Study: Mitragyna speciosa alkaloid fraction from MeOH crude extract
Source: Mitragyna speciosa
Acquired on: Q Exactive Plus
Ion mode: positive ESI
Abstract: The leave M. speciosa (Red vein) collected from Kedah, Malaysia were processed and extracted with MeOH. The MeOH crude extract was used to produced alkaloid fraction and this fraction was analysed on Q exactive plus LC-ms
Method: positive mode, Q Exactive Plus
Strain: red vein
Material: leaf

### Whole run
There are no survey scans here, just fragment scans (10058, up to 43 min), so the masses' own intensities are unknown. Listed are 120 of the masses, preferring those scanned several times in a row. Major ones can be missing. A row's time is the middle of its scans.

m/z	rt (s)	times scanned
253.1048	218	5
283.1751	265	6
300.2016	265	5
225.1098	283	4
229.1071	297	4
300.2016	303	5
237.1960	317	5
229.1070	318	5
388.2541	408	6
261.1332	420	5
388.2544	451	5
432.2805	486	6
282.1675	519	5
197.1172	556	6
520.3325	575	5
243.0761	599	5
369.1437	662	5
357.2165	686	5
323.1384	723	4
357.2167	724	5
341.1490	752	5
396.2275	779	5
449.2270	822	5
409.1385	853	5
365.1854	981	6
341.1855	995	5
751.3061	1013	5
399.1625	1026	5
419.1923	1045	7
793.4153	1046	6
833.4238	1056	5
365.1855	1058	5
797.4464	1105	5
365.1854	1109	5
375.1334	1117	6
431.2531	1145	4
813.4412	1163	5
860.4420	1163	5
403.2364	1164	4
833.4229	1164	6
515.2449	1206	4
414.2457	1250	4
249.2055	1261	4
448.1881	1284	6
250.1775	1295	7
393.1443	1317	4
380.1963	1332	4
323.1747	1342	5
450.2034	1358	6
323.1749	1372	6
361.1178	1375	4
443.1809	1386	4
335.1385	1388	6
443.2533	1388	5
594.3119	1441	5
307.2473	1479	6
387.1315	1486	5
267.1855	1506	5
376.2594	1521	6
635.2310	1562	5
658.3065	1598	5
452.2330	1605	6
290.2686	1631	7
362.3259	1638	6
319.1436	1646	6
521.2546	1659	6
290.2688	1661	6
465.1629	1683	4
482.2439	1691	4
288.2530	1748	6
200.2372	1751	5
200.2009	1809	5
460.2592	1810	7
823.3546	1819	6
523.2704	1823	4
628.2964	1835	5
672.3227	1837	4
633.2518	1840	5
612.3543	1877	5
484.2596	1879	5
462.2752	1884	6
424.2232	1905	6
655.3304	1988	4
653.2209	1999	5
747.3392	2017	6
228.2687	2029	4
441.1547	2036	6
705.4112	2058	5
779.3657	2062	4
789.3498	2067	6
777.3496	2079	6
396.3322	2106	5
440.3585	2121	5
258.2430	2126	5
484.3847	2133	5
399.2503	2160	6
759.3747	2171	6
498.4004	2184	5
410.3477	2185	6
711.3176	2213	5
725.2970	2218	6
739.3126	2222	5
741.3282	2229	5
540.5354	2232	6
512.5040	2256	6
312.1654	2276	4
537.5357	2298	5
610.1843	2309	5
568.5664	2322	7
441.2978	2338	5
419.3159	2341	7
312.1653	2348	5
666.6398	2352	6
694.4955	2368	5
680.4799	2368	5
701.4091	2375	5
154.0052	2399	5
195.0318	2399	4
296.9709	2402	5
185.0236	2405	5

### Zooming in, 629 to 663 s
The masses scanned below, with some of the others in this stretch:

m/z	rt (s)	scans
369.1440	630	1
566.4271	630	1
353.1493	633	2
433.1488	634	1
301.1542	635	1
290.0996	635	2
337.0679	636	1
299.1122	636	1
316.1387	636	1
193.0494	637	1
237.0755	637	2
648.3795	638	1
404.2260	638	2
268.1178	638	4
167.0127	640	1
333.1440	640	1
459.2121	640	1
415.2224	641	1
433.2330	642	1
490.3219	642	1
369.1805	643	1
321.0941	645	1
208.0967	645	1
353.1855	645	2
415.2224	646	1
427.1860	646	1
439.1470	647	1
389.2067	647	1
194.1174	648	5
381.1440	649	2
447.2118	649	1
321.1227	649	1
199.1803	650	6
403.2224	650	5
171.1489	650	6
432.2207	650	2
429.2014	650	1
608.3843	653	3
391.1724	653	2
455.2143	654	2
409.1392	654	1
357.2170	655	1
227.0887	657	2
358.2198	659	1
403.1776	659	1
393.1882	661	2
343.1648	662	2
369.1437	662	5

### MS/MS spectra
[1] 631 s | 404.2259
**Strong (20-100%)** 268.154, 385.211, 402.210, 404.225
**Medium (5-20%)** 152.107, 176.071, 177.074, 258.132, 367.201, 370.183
No confident formula. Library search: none.

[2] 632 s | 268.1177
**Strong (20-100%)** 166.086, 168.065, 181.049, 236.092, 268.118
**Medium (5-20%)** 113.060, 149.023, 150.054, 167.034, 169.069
C13H18NO5+; most likely C13H17NO5 as [M+H]+. No structure assigned.
Peak formulas, by exact mass: m/z 113.060 C6H9O2+; m/z 149.023 C8H5O3+; m/z 150.054 C8H8NO2+; m/z 166.086 C9H12NO2+; m/z 167.034 C8H7O4+; m/z 168.065 C8H10NO3+; m/z 181.049 C9H9O4+; m/z 236.092 C12H14NO4+; m/z 268.118 C13H18NO5+ (precursor)

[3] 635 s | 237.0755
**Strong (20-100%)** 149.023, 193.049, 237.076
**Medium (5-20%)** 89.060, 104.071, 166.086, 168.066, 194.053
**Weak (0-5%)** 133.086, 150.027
C12H13O5+; most likely C12H12O5 as [M+H]+. No structure assigned.
Peak formulas, by exact mass: m/z 89.060 C4H9O2+; m/z 149.023 C8H5O3+; m/z 193.049 C10H9O4+; m/z 237.076 C12H13O5+ (precursor)
Possible structures (probability): 0.13 O=C1OCCOCCOC(=O)c2cccc1c2 as [M+H]+; 0.12 O=C1OCCOCCOC(=O)c2ccc1cc2 as [M+H]+; 0.08 O=C1OCCOCCOC(=O)c2ccccc21 as [M+H]+; 0.06 Bis(2-Hydroxyethyl) terephthalate, O=C(OCCO)c1ccc(C(=O)OCCO)cc1 as [M+H-H2O]+; 0.61 other

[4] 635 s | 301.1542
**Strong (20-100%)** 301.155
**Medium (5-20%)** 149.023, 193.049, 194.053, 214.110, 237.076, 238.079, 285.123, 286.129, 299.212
No confident formula. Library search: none.

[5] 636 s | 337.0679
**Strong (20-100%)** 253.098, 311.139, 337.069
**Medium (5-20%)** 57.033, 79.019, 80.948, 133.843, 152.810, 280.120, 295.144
Composition C14H18KO7+; not identified further. Another ion of the same compound would help confirm this.

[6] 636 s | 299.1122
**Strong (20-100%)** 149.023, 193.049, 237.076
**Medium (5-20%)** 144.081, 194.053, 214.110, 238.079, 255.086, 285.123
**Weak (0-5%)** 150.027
[M+H]+ of C14H18O7; best candidate, uncertain: O=C(OCCO)c1ccc(C(=O)OCCOCCO)cc1. Likely class: Benzene and substituted derivatives.
Peak formulas, by exact mass: m/z 149.023 C8H5O3+; m/z 193.049 C10H9O4+; m/z 237.076 C12H13O5+; m/z 255.086 C12H15O6+
Possible structures for C14H18O7 [M+H]+ (probability): 0.65 O=C(OCCO)c1ccc(C(=O)OCCOCCO)cc1; 0.35 other

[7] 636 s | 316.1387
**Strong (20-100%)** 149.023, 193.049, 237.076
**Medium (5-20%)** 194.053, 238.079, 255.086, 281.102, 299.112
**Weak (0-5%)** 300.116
Elutes with scan 6, and the two masses fit one molecule, C14H18O7, as [M+H]+ there and [M+NH4]+ here. The ion is then C14H22NO7+.
Peak formulas, by exact mass: m/z 149.023 C8H5O3+; m/z 237.076 C12H13O5+; m/z 255.086 C12H15O6+; m/z 281.102 C14H17O6+; m/z 299.112 C14H19O7+
Possible structures for C14H18O7 [M+NH4]+ (probability): 0.18 O=C(OCCO)c1ccc(C(=O)OCCOCCO)cc1; 0.14 4-[2-[2-(2-hydroxyethoxy)ethoxy]ethoxycarbonyl]benzoic acid, O=C(O)c1ccc(C(=O)OCCOCCOCCO)cc1; 0.68 other

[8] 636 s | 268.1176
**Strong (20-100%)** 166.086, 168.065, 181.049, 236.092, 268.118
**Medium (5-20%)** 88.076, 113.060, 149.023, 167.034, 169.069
C13H18NO5+; most likely C13H17NO5 as [M+H]+. No structure assigned.
Peak formulas, by exact mass: m/z 88.076 C4H10NO+; m/z 113.060 C6H9O2+; m/z 149.023 C8H5O3+; m/z 166.086 C9H12NO2+; m/z 167.034 C8H7O4+; m/z 168.065 C8H10NO3+; m/z 181.049 C9H9O4+; m/z 236.092 C12H14NO4+; m/z 268.118 C13H18NO5+ (precursor)

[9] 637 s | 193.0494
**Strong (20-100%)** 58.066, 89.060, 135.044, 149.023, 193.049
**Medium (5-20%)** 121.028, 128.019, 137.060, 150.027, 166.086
Composition C10H9O4+; not identified further.
Peak formulas, by exact mass: m/z 121.028 C7H5O2+; m/z 135.044 C8H7O2+; m/z 137.060 C8H9O2+; m/z 149.023 C8H5O3+; m/z 193.049 C10H9O4+ (precursor)

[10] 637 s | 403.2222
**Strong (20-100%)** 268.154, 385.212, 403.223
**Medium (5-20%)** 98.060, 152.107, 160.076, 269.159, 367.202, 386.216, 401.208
C22H31N2O5+; most likely C22H30N2O5 as [M+H]+. No structure assigned.
Peak formulas, by exact mass: m/z 98.060 C5H8NO+; m/z 152.107 C9H14NO+; m/z 160.076 C10H10NO+; m/z 268.154 C14H22NO4+; m/z 367.202 C22H27N2O3+; m/z 385.212 C22H29N2O4+; m/z 403.223 C22H31N2O5+ (precursor)

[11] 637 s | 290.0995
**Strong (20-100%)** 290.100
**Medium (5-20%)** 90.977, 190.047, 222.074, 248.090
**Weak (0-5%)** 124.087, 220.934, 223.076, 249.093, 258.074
Appears at about the same time as scan 2, and the two masses fit one molecule, C13H17NO5, as [M+H]+ there and [M+Na]+ here. So this ion is probably C13H17NNaO5+.
Peak formulas, by exact mass: m/z 190.047 C8H9NNaO3+; m/z 222.074 C9H13NNaO4+; m/z 248.090 C11H15NNaO4+; m/z 258.074 C12H13NNaO4+; m/z 290.100 C13H17NNaO5+ (precursor)

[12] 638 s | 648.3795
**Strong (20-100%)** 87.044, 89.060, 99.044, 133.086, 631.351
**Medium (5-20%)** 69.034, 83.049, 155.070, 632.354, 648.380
C28H58NO15+; most likely C28H54O15 as [M+NH4]+. No structure assigned.
Peak formulas, by exact mass: m/z 69.034 C4H5O+; m/z 83.049 C5H7O+; m/z 87.044 C4H7O2+; m/z 89.060 C4H9O2+; m/z 99.044 C5H7O2+; m/z 133.086 C6H13O3+; m/z 155.070 C8H11O3+; m/z 631.351 C28H55O15+; m/z 648.380 C28H58NO15+ (precursor)
Possible structures for C28H54O15 [M+NH4]+ (probability): 0.14 OCCOCCOCCOCCOCCOCCOC1COC2C(OCCOCCOCCOCCOCCO)COC12 (in silico); 0.86 other

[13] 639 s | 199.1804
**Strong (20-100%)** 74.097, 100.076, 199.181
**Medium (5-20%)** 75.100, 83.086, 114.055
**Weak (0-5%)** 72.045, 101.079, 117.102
C11H23N2O+; most likely C11H22N2O as [M+H]+. No structure assigned. Likely class: Organic carbonic acids and derivatives.
Peak formulas, by exact mass: m/z 72.045 C3H6NO+; m/z 74.097 C4H12N+; m/z 83.086 C6H11+; m/z 100.076 C5H10NO+; m/z 199.181 C11H23N2O+ (precursor)
Possible structures for C11H22N2O [M+H]+ (probability): 0.20 3-cyclohexyl-1,1-diethylurea, CCN(CC)C(=O)NC1CCCCC1; 0.80 other

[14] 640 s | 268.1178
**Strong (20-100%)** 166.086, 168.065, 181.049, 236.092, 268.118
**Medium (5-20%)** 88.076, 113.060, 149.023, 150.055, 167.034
C13H18NO5+; most likely C13H17NO5 as [M+H]+. No structure assigned.
Peak formulas, by exact mass: m/z 88.076 C4H10NO+; m/z 113.060 C6H9O2+; m/z 149.023 C8H5O3+; m/z 150.055 C8H8NO2+; m/z 166.086 C9H12NO2+; m/z 167.034 C8H7O4+; m/z 168.065 C8H10NO3+; m/z 181.049 C9H9O4+; m/z 236.092 C12H14NO4+; m/z 268.118 C13H18NO5+ (precursor)

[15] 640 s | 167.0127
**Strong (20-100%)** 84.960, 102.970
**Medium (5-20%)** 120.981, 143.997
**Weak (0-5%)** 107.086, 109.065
Reads as inorganic or metal-containing ion.

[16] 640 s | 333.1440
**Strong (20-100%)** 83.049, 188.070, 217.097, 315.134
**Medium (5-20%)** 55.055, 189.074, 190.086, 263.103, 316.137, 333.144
C17H21N2O5+; most likely C17H20N2O5 as [M+H]+. No structure assigned.
Peak formulas, by exact mass: m/z 55.055 C4H7+; m/z 83.049 C5H7O+; m/z 188.070 C11H10NO2+; m/z 190.086 C11H12NO2+; m/z 217.097 C12H13N2O2+; m/z 263.103 C13H15N2O4+; m/z 315.134 C17H19N2O4+; m/z 333.144 C17H21N2O5+ (precursor)

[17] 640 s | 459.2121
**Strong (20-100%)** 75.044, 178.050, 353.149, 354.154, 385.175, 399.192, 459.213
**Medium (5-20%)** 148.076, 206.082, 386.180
Precursor loses C2H4O2 to 399.192. Small ions: 75.044 C3H7O2+. No confident formula. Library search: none.

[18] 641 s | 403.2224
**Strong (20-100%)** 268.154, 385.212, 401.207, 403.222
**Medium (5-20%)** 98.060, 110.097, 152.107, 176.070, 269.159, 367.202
C22H31N2O5+; most likely C22H30N2O5 as [M+H]+. No structure assigned.
Peak formulas, by exact mass: m/z 98.060 C5H8NO+; m/z 110.097 C7H12N+; m/z 152.107 C9H14NO+; m/z 176.070 C10H10NO2+; m/z 268.154 C14H22NO4+; m/z 367.202 C22H27N2O3+; m/z 385.212 C22H29N2O4+; m/z 403.222 C22H31N2O5+ (precursor)

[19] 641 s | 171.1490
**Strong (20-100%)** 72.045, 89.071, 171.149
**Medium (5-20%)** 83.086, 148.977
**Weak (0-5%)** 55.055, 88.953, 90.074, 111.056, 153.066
C9H19N2O+; most likely C9H18N2O as [M+H]+. No structure assigned.
Peak formulas, by exact mass: m/z 55.055 C4H7+; m/z 72.045 C3H6NO+; m/z 83.086 C6H11+; m/z 89.071 C3H9N2O+; m/z 171.149 C9H19N2O+ (precursor)
Possible structures for C9H18N2O [M+H]+ (probability): 0.14 3-Cyclohexyl-1,1-dimethylurea, CN(C)C(=O)NC1CCCCC1; 0.86 other

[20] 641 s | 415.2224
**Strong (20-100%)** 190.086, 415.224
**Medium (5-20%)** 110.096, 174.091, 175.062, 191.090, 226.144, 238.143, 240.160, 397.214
Tentative: 7-Hydroxymitragynine (C23H30N2O5, [M+H]+), CCC1CN2CCC3(O)C(=Nc4cccc(OC)c43)C2CC1C(=COC)C(=O)OC, or a close isomer. Compound class: Corynanthean-type alkaloids.
Peak formulas, by exact mass: m/z 110.096 C7H12N+; m/z 174.091 C11H12NO+; m/z 175.062 C10H9NO2+•; m/z 190.086 C11H12NO2+; m/z 226.144 C12H20NO3+; m/z 238.143 C13H20NO3+; m/z 240.160 C13H22NO3+; m/z 397.214 C23H29N2O4+; m/z 415.224 C23H31N2O5+ (precursor)

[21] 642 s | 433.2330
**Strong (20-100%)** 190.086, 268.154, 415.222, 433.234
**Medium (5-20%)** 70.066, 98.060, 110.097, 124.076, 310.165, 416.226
C23H33N2O6+; most likely C23H32N2O6 as [M+H]+. No structure assigned. Likely class: Indoles and derivatives.
Peak formulas, by exact mass: m/z 70.066 C4H8N+; m/z 98.060 C5H8NO+; m/z 110.097 C7H12N+; m/z 124.076 C7H10NO+; m/z 190.086 C11H12NO2+; m/z 268.154 C14H22NO4+; m/z 310.165 C16H24NO5+; m/z 415.222 C23H31N2O5+; m/z 433.234 C23H33N2O6+ (precursor)
Possible structures for C23H32N2O6 [M+H]+ (probability): 0.18 CCC1CN2CCC3(O)c4c(cccc4OC)NC3(O)C2CC1C(=COC)C(=O)OC; 0.82 other

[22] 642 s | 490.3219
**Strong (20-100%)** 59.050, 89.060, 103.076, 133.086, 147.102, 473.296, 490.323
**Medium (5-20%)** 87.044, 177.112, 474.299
[M+NH4]+ of C21H44O11, probably COCCOCCOCCOCCOCCOCCOCCOCCOCCOCCO. Likely class: Organooxygen compounds.
Peak formulas, by exact mass: m/z 59.050 C3H7O+; m/z 87.044 C4H7O2+; m/z 89.060 C4H9O2+; m/z 103.076 C5H11O2+ (*CCOCCOC); m/z 133.086 C6H13O3+; m/z 147.102 C7H15O3+ (*CCOCCOCCOC); m/z 177.112 C8H17O4+; m/z 473.296 C21H45O11+; m/z 490.323 C21H48NO11+ (precursor)
Possible structures for C21H44O11 [M+NH4]+ (probability): 0.73 COCCOCCOCCOCCOCCOCCOCCOCCOCCOCCO; 0.27 other

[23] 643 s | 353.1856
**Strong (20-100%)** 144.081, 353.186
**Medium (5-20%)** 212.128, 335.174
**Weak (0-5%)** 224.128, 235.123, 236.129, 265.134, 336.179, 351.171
C21H25N2O3+; most likely C21H24N2O3 as [M+H]+. No structure assigned.
Peak formulas, by exact mass: m/z 144.081 C10H10N+; m/z 212.128 C11H18NO3+; m/z 224.128 C12H18NO3+; m/z 235.123 C16H15N2+; m/z 236.129 C13H18NO3+; m/z 265.134 C17H17N2O+; m/z 335.174 C21H23N2O2+; m/z 353.186 C21H25N2O3+ (precursor)

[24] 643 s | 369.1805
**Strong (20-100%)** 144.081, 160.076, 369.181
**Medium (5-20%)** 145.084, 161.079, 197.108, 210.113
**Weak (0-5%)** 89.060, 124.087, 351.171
Composition C21H25N2O4+; not identified further.
Peak formulas, by exact mass: m/z 144.081 C10H10N+; m/z 160.076 C10H10NO+; m/z 197.108 C13H13N2+; m/z 210.113 C11H16NO3+; m/z 351.171 C21H23N2O3+; m/z 369.181 C21H25N2O4+ (precursor)

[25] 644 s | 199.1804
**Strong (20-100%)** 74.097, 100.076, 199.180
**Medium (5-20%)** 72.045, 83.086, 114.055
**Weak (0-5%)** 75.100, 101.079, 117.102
C11H23N2O+; most likely C11H22N2O as [M+H]+. No structure assigned. Likely class: Organic carbonic acids and derivatives.
Peak formulas, by exact mass: m/z 72.045 C3H6NO+; m/z 74.097 C4H12N+; m/z 83.086 C6H11+; m/z 100.076 C5H10NO+; m/z 199.180 C11H23N2O+ (precursor)
Possible structures for C11H22N2O [M+H]+ (probability): 0.20 3-cyclohexyl-1,1-diethylurea, CCN(CC)C(=O)NC1CCCCC1; 0.80 other

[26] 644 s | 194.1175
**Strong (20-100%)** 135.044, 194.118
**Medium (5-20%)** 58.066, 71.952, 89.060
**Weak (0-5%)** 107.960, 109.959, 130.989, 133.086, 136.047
C11H16NO2+; most likely C11H15NO2 as [M+H]+. No structure assigned. A better scan would help confirm this.
Peak formulas, by exact mass: m/z 58.066 C3H8N+; m/z 135.044 C8H7O2+; m/z 194.118 C11H16NO2+ (precursor)

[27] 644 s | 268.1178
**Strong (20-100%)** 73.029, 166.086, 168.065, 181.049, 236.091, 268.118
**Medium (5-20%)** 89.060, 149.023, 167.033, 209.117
C13H18NO5+; most likely C13H17NO5 as [M+H]+. No structure assigned.
Peak formulas, by exact mass: m/z 73.029 C3H5O2+; m/z 89.060 C4H9O2+; m/z 149.023 C8H5O3+; m/z 166.086 C9H12NO2+; m/z 167.033 C8H7O4+; m/z 168.065 C8H10NO3+; m/z 181.049 C9H9O4+; m/z 209.117 C12H17O3+; m/z 236.091 C12H14NO4+; m/z 268.118 C13H18NO5+ (precursor)

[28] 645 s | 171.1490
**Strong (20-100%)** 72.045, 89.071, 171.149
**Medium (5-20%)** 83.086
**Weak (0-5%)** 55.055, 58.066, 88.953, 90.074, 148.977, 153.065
C9H19N2O+; most likely C9H18N2O as [M+H]+. No structure assigned.
Peak formulas, by exact mass: m/z 55.055 C4H7+; m/z 72.045 C3H6NO+; m/z 83.086 C6H11+; m/z 89.071 C3H9N2O+; m/z 171.149 C9H19N2O+ (precursor)
Possible structures for C9H18N2O [M+H]+ (probability): 0.14 3-Cyclohexyl-1,1-dimethylurea, CN(C)C(=O)NC1CCCCC1; 0.86 other

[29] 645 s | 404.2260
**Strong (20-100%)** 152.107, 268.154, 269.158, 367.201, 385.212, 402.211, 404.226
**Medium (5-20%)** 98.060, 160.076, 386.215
C22H31N2O5+; most likely C22H30N2O5 as [M+H]+. No structure assigned. The selected precursor is its M+1 isotope peak.

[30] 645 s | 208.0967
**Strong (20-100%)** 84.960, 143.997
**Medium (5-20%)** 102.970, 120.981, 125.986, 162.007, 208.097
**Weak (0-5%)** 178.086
Probably not a sample metabolite as such: calcium adduct ion, CaC5H18N3O3+.

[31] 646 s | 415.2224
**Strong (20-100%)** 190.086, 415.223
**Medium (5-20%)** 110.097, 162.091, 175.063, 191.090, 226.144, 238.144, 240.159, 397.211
Neutral formula C23H30N2O5 ([M+H]+); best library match 7-Hydroxymitragynine, SMILES CCC1CN2CCC3(O)C(=Nc4cccc(OC)c43)C2CC1C(=COC)C(=O)OC. Compound class: Alkaloids and derivatives > Corynanthean-type alkaloids.
Peak formulas, by exact mass: m/z 110.097 C7H12N+; m/z 162.091 C10H12NO+; m/z 175.063 C10H9NO2+•; m/z 190.086 C11H12NO2+; m/z 226.144 C12H20NO3+; m/z 238.144 C13H20NO3+; m/z 240.159 C13H22NO3+; m/z 397.211 C23H29N2O4+; m/z 415.223 C23H31N2O5+ (precursor)

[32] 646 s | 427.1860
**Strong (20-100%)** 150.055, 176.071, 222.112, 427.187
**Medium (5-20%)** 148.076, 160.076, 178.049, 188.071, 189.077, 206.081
C23H27N2O6+; most likely C23H26N2O6 as [M+H]+. No structure assigned.
Peak formulas, by exact mass: m/z 148.076 C9H10NO+; m/z 150.055 C8H8NO2+; m/z 160.076 C10H10NO+; m/z 176.071 C10H10NO2+; m/z 178.049 C9H8NO3+; m/z 188.071 C11H10NO2+; m/z 206.081 C11H12NO3+; m/z 222.112 C12H16NO3+; m/z 427.187 C23H27N2O6+ (precursor)

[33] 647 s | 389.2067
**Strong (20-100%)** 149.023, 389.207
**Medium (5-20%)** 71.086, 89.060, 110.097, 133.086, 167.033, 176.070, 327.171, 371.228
Tentative composition C21H29N2O5+.
Peak formulas, by exact mass: m/z 71.086 C5H11+; m/z 110.097 C7H12N+; m/z 149.023 C8H5O3+; m/z 167.033 C8H7O4+; m/z 176.070 C10H10NO2+; m/z 327.171 C19H23N2O3+; m/z 389.207 C21H29N2O5+ (precursor)

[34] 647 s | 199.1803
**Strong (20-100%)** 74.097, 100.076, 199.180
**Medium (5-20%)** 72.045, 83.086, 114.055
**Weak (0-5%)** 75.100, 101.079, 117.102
C11H23N2O+; most likely C11H22N2O as [M+H]+. No structure assigned. Likely class: Organic carbonic acids and derivatives.
Peak formulas, by exact mass: m/z 72.045 C3H6NO+; m/z 74.097 C4H12N+; m/z 83.086 C6H11+; m/z 100.076 C5H10NO+; m/z 199.180 C11H23N2O+ (precursor)
Possible structures for C11H22N2O [M+H]+ (probability): 0.20 3-cyclohexyl-1,1-diethylurea, CCN(CC)C(=O)NC1CCCCC1; 0.80 other

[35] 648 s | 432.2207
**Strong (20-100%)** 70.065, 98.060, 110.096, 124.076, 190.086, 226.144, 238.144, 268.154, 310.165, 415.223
C23H31N2O6+; most likely C23H30N2O6 as [M+H]+. No structure assigned. The selected precursor is its M+1 isotope peak.

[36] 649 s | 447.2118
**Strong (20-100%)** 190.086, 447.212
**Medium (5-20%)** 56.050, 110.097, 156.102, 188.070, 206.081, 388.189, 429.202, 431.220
Tentative composition C23H31N2O7+. Another ion of the same compound would help confirm this.
Peak formulas, by exact mass: m/z 56.050 C3H6N+; m/z 110.097 C7H12N+; m/z 156.102 C8H14NO2+; m/z 188.070 C11H10NO2+; m/z 190.086 C11H12NO2+; m/z 206.081 C11H12NO3+; m/z 388.189 C22H28O6+•; m/z 429.202 C23H29N2O6+; m/z 447.212 C23H31N2O7+ (precursor)

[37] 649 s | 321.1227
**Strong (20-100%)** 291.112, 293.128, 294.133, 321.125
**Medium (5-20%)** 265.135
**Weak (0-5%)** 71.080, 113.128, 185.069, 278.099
Tentative composition C19H17N2O3+.
Peak formulas, by exact mass: m/z 265.135 C17H17N2O+; m/z 291.112 C18H15N2O2+; m/z 293.128 C18H17N2O2+; m/z 321.125 C19H17N2O3+ (precursor)

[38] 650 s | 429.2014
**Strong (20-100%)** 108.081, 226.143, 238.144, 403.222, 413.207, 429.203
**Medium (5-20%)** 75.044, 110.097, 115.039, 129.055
C23H29N2O6+; most likely C23H28N2O6 as [M+H]+. No structure assigned.
Peak formulas, by exact mass: m/z 75.044 C3H7O2+; m/z 108.081 C7H10N+; m/z 110.097 C7H12N+; m/z 115.039 C5H7O3+; m/z 129.055 C6H9O3+; m/z 226.143 C12H20NO3+; m/z 238.144 C13H20NO3+; m/z 429.203 C23H29N2O6+ (precursor)

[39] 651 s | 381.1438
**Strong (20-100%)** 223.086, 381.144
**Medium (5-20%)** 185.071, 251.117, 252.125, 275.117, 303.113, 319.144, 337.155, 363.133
C21H21N2O5+; most likely C21H20N2O5 as [M+H]+. No structure assigned.
Peak formulas, by exact mass: m/z 185.071 C11H9N2O+; m/z 223.086 C14H11N2O+; m/z 251.117 C16H15N2O+; m/z 275.117 C18H15N2O+; m/z 303.113 C19H15N2O2+; m/z 319.144 C20H19N2O2+; m/z 337.155 C20H21N2O3+; m/z 363.133 C21H19N2O4+; m/z 381.144 C21H21N2O5+ (precursor)

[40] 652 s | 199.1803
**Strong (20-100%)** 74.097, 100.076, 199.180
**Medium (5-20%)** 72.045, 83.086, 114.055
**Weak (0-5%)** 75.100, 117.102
C11H23N2O+; most likely C11H22N2O as [M+H]+. No structure assigned. Likely class: Organic carbonic acids and derivatives.
Peak formulas, by exact mass: m/z 72.045 C3H6NO+; m/z 74.097 C4H12N+; m/z 83.086 C6H11+; m/z 100.076 C5H10NO+; m/z 199.180 C11H23N2O+ (precursor)
Possible structures for C11H22N2O [M+H]+ (probability): 0.20 3-cyclohexyl-1,1-diethylurea, CCN(CC)C(=O)NC1CCCCC1; 0.80 other

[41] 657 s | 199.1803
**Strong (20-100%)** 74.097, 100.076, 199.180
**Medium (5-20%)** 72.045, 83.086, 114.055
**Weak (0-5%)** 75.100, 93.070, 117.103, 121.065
C11H23N2O+; most likely C11H22N2O as [M+H]+. No structure assigned. Likely class: Organic carbonic acids and derivatives.
Peak formulas, by exact mass: m/z 72.045 C3H6NO+; m/z 74.097 C4H12N+; m/z 83.086 C6H11+; m/z 100.076 C5H10NO+; m/z 199.180 C11H23N2O+ (precursor)
Possible structures for C11H22N2O [M+H]+ (probability): 0.20 3-cyclohexyl-1,1-diethylurea, CCN(CC)C(=O)NC1CCCCC1; 0.80 other

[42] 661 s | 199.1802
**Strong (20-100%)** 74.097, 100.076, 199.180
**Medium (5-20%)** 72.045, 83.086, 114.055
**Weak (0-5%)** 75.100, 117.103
C11H23N2O+; most likely C11H22N2O as [M+H]+. No structure assigned. Likely class: Organic carbonic acids and derivatives.
Peak formulas, by exact mass: m/z 72.045 C3H6NO+; m/z 74.097 C4H12N+; m/z 83.086 C6H11+; m/z 100.076 C5H10NO+; m/z 199.180 C11H23N2O+ (precursor)
Possible structures for C11H22N2O [M+H]+ (probability): 0.20 3-cyclohexyl-1,1-diethylurea, CCN(CC)C(=O)NC1CCCCC1; 0.80 other

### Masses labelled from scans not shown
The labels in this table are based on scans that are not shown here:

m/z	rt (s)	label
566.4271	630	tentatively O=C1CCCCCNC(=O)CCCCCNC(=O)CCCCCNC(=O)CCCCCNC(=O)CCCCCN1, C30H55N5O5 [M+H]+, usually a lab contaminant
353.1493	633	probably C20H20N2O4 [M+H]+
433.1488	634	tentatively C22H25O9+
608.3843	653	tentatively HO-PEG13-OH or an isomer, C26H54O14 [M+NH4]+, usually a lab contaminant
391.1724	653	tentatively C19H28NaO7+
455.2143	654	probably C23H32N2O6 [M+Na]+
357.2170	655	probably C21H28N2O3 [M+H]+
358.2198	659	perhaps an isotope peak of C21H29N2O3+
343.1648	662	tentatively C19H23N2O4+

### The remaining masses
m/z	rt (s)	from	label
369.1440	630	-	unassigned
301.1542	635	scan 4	unassigned
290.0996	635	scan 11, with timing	probably [M+Na]+ of the molecule that gives 268.1178 (C13H17NO5)
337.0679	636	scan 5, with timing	probably [M+K]+ of the molecule that gives 299.1122 (tentatively O=C(OCCO)c1ccc(C(=O)OCCOCCO)cc1), usually a lab contaminant
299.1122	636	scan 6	tentatively O=C(OCCO)c1ccc(C(=O)OCCOCCO)cc1, C14H18O7 [M+H]+, usually a lab contaminant
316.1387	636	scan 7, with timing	probably [M+NH4]+ of the molecule that gives 299.1122 (tentatively O=C(OCCO)c1ccc(C(=O)OCCOCCO)cc1), usually a lab contaminant
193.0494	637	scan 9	C10H9O4+
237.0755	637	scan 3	probably C12H12O5 [M+H]+
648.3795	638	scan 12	probably C28H54O15 [M+NH4]+
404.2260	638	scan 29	perhaps an isotope peak of C22H31N2O5+
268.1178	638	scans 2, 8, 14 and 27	probably C13H17NO5 [M+H]+
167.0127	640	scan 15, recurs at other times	probably an inorganic or metal-containing ion (perhaps background, or a peak's tail)
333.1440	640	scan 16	probably C17H20N2O5 [M+H]+
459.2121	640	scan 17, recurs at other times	unassigned (perhaps background, or a peak's tail)
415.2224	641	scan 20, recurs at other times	tentatively 7-Hydroxymitragynine or an isomer, C23H30N2O5 [M+H]+ (perhaps background, or a peak's tail)
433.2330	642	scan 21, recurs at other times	probably C23H32N2O6 [M+H]+ (perhaps background, or a peak's tail)
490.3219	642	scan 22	likely COCCOCCOCCOCCOCCOCCOCCOCCOCCOCCO, C21H44O11 [M+NH4]+, usually a lab contaminant
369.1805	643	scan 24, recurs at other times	C21H25N2O4+ (perhaps background, or a peak's tail)
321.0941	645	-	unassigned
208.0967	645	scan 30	probably a calcium adduct ion
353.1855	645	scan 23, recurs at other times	probably C21H24N2O3 [M+H]+ (perhaps background, or a peak's tail)
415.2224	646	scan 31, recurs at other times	putatively 7-Hydroxymitragynine, C23H30N2O5 [M+H]+ (perhaps background, or a peak's tail)
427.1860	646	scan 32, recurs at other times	probably C23H26N2O6 [M+H]+ (perhaps background, or a peak's tail)
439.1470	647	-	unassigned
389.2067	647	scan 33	tentatively C21H29N2O5+
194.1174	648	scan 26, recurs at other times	probably C11H15NO2 [M+H]+ (perhaps background, or a peak's tail)
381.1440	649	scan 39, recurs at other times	probably C21H20N2O5 [M+H]+ (perhaps background, or a peak's tail)
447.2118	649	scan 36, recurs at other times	tentatively C23H31N2O7+ (perhaps background, or a peak's tail)
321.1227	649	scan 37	tentatively C19H17N2O3+
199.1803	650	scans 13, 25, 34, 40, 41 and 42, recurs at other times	probably C11H22N2O [M+H]+ (perhaps background, or a peak's tail)
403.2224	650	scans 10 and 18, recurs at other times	probably C22H30N2O5 [M+H]+ (perhaps background, or a peak's tail)
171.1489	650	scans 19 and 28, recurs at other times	probably C9H18N2O [M+H]+ (perhaps background, or a peak's tail)
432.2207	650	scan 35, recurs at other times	perhaps an isotope peak of C23H31N2O6+ (perhaps background, or a peak's tail)
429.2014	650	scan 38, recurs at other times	probably C23H28N2O6 [M+H]+ (perhaps background, or a peak's tail)
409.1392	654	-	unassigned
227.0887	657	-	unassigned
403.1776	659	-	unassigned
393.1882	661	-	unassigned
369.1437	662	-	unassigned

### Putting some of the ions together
- At 636 s, 3 masses probably come from one molecule, tentatively O=C(OCCO)c1ccc(C(=O)OCCOCCO)cc1 (C14H18O7), usually a lab contaminant: 299.1122 [M+H]+, 316.1387 [M+NH4]+ and 337.0679 [M+K]+.
- At 638 s, 2 masses probably come from one molecule, C13H17NO5: 268.1178 [M+H]+ and 290.0996 [M+Na]+.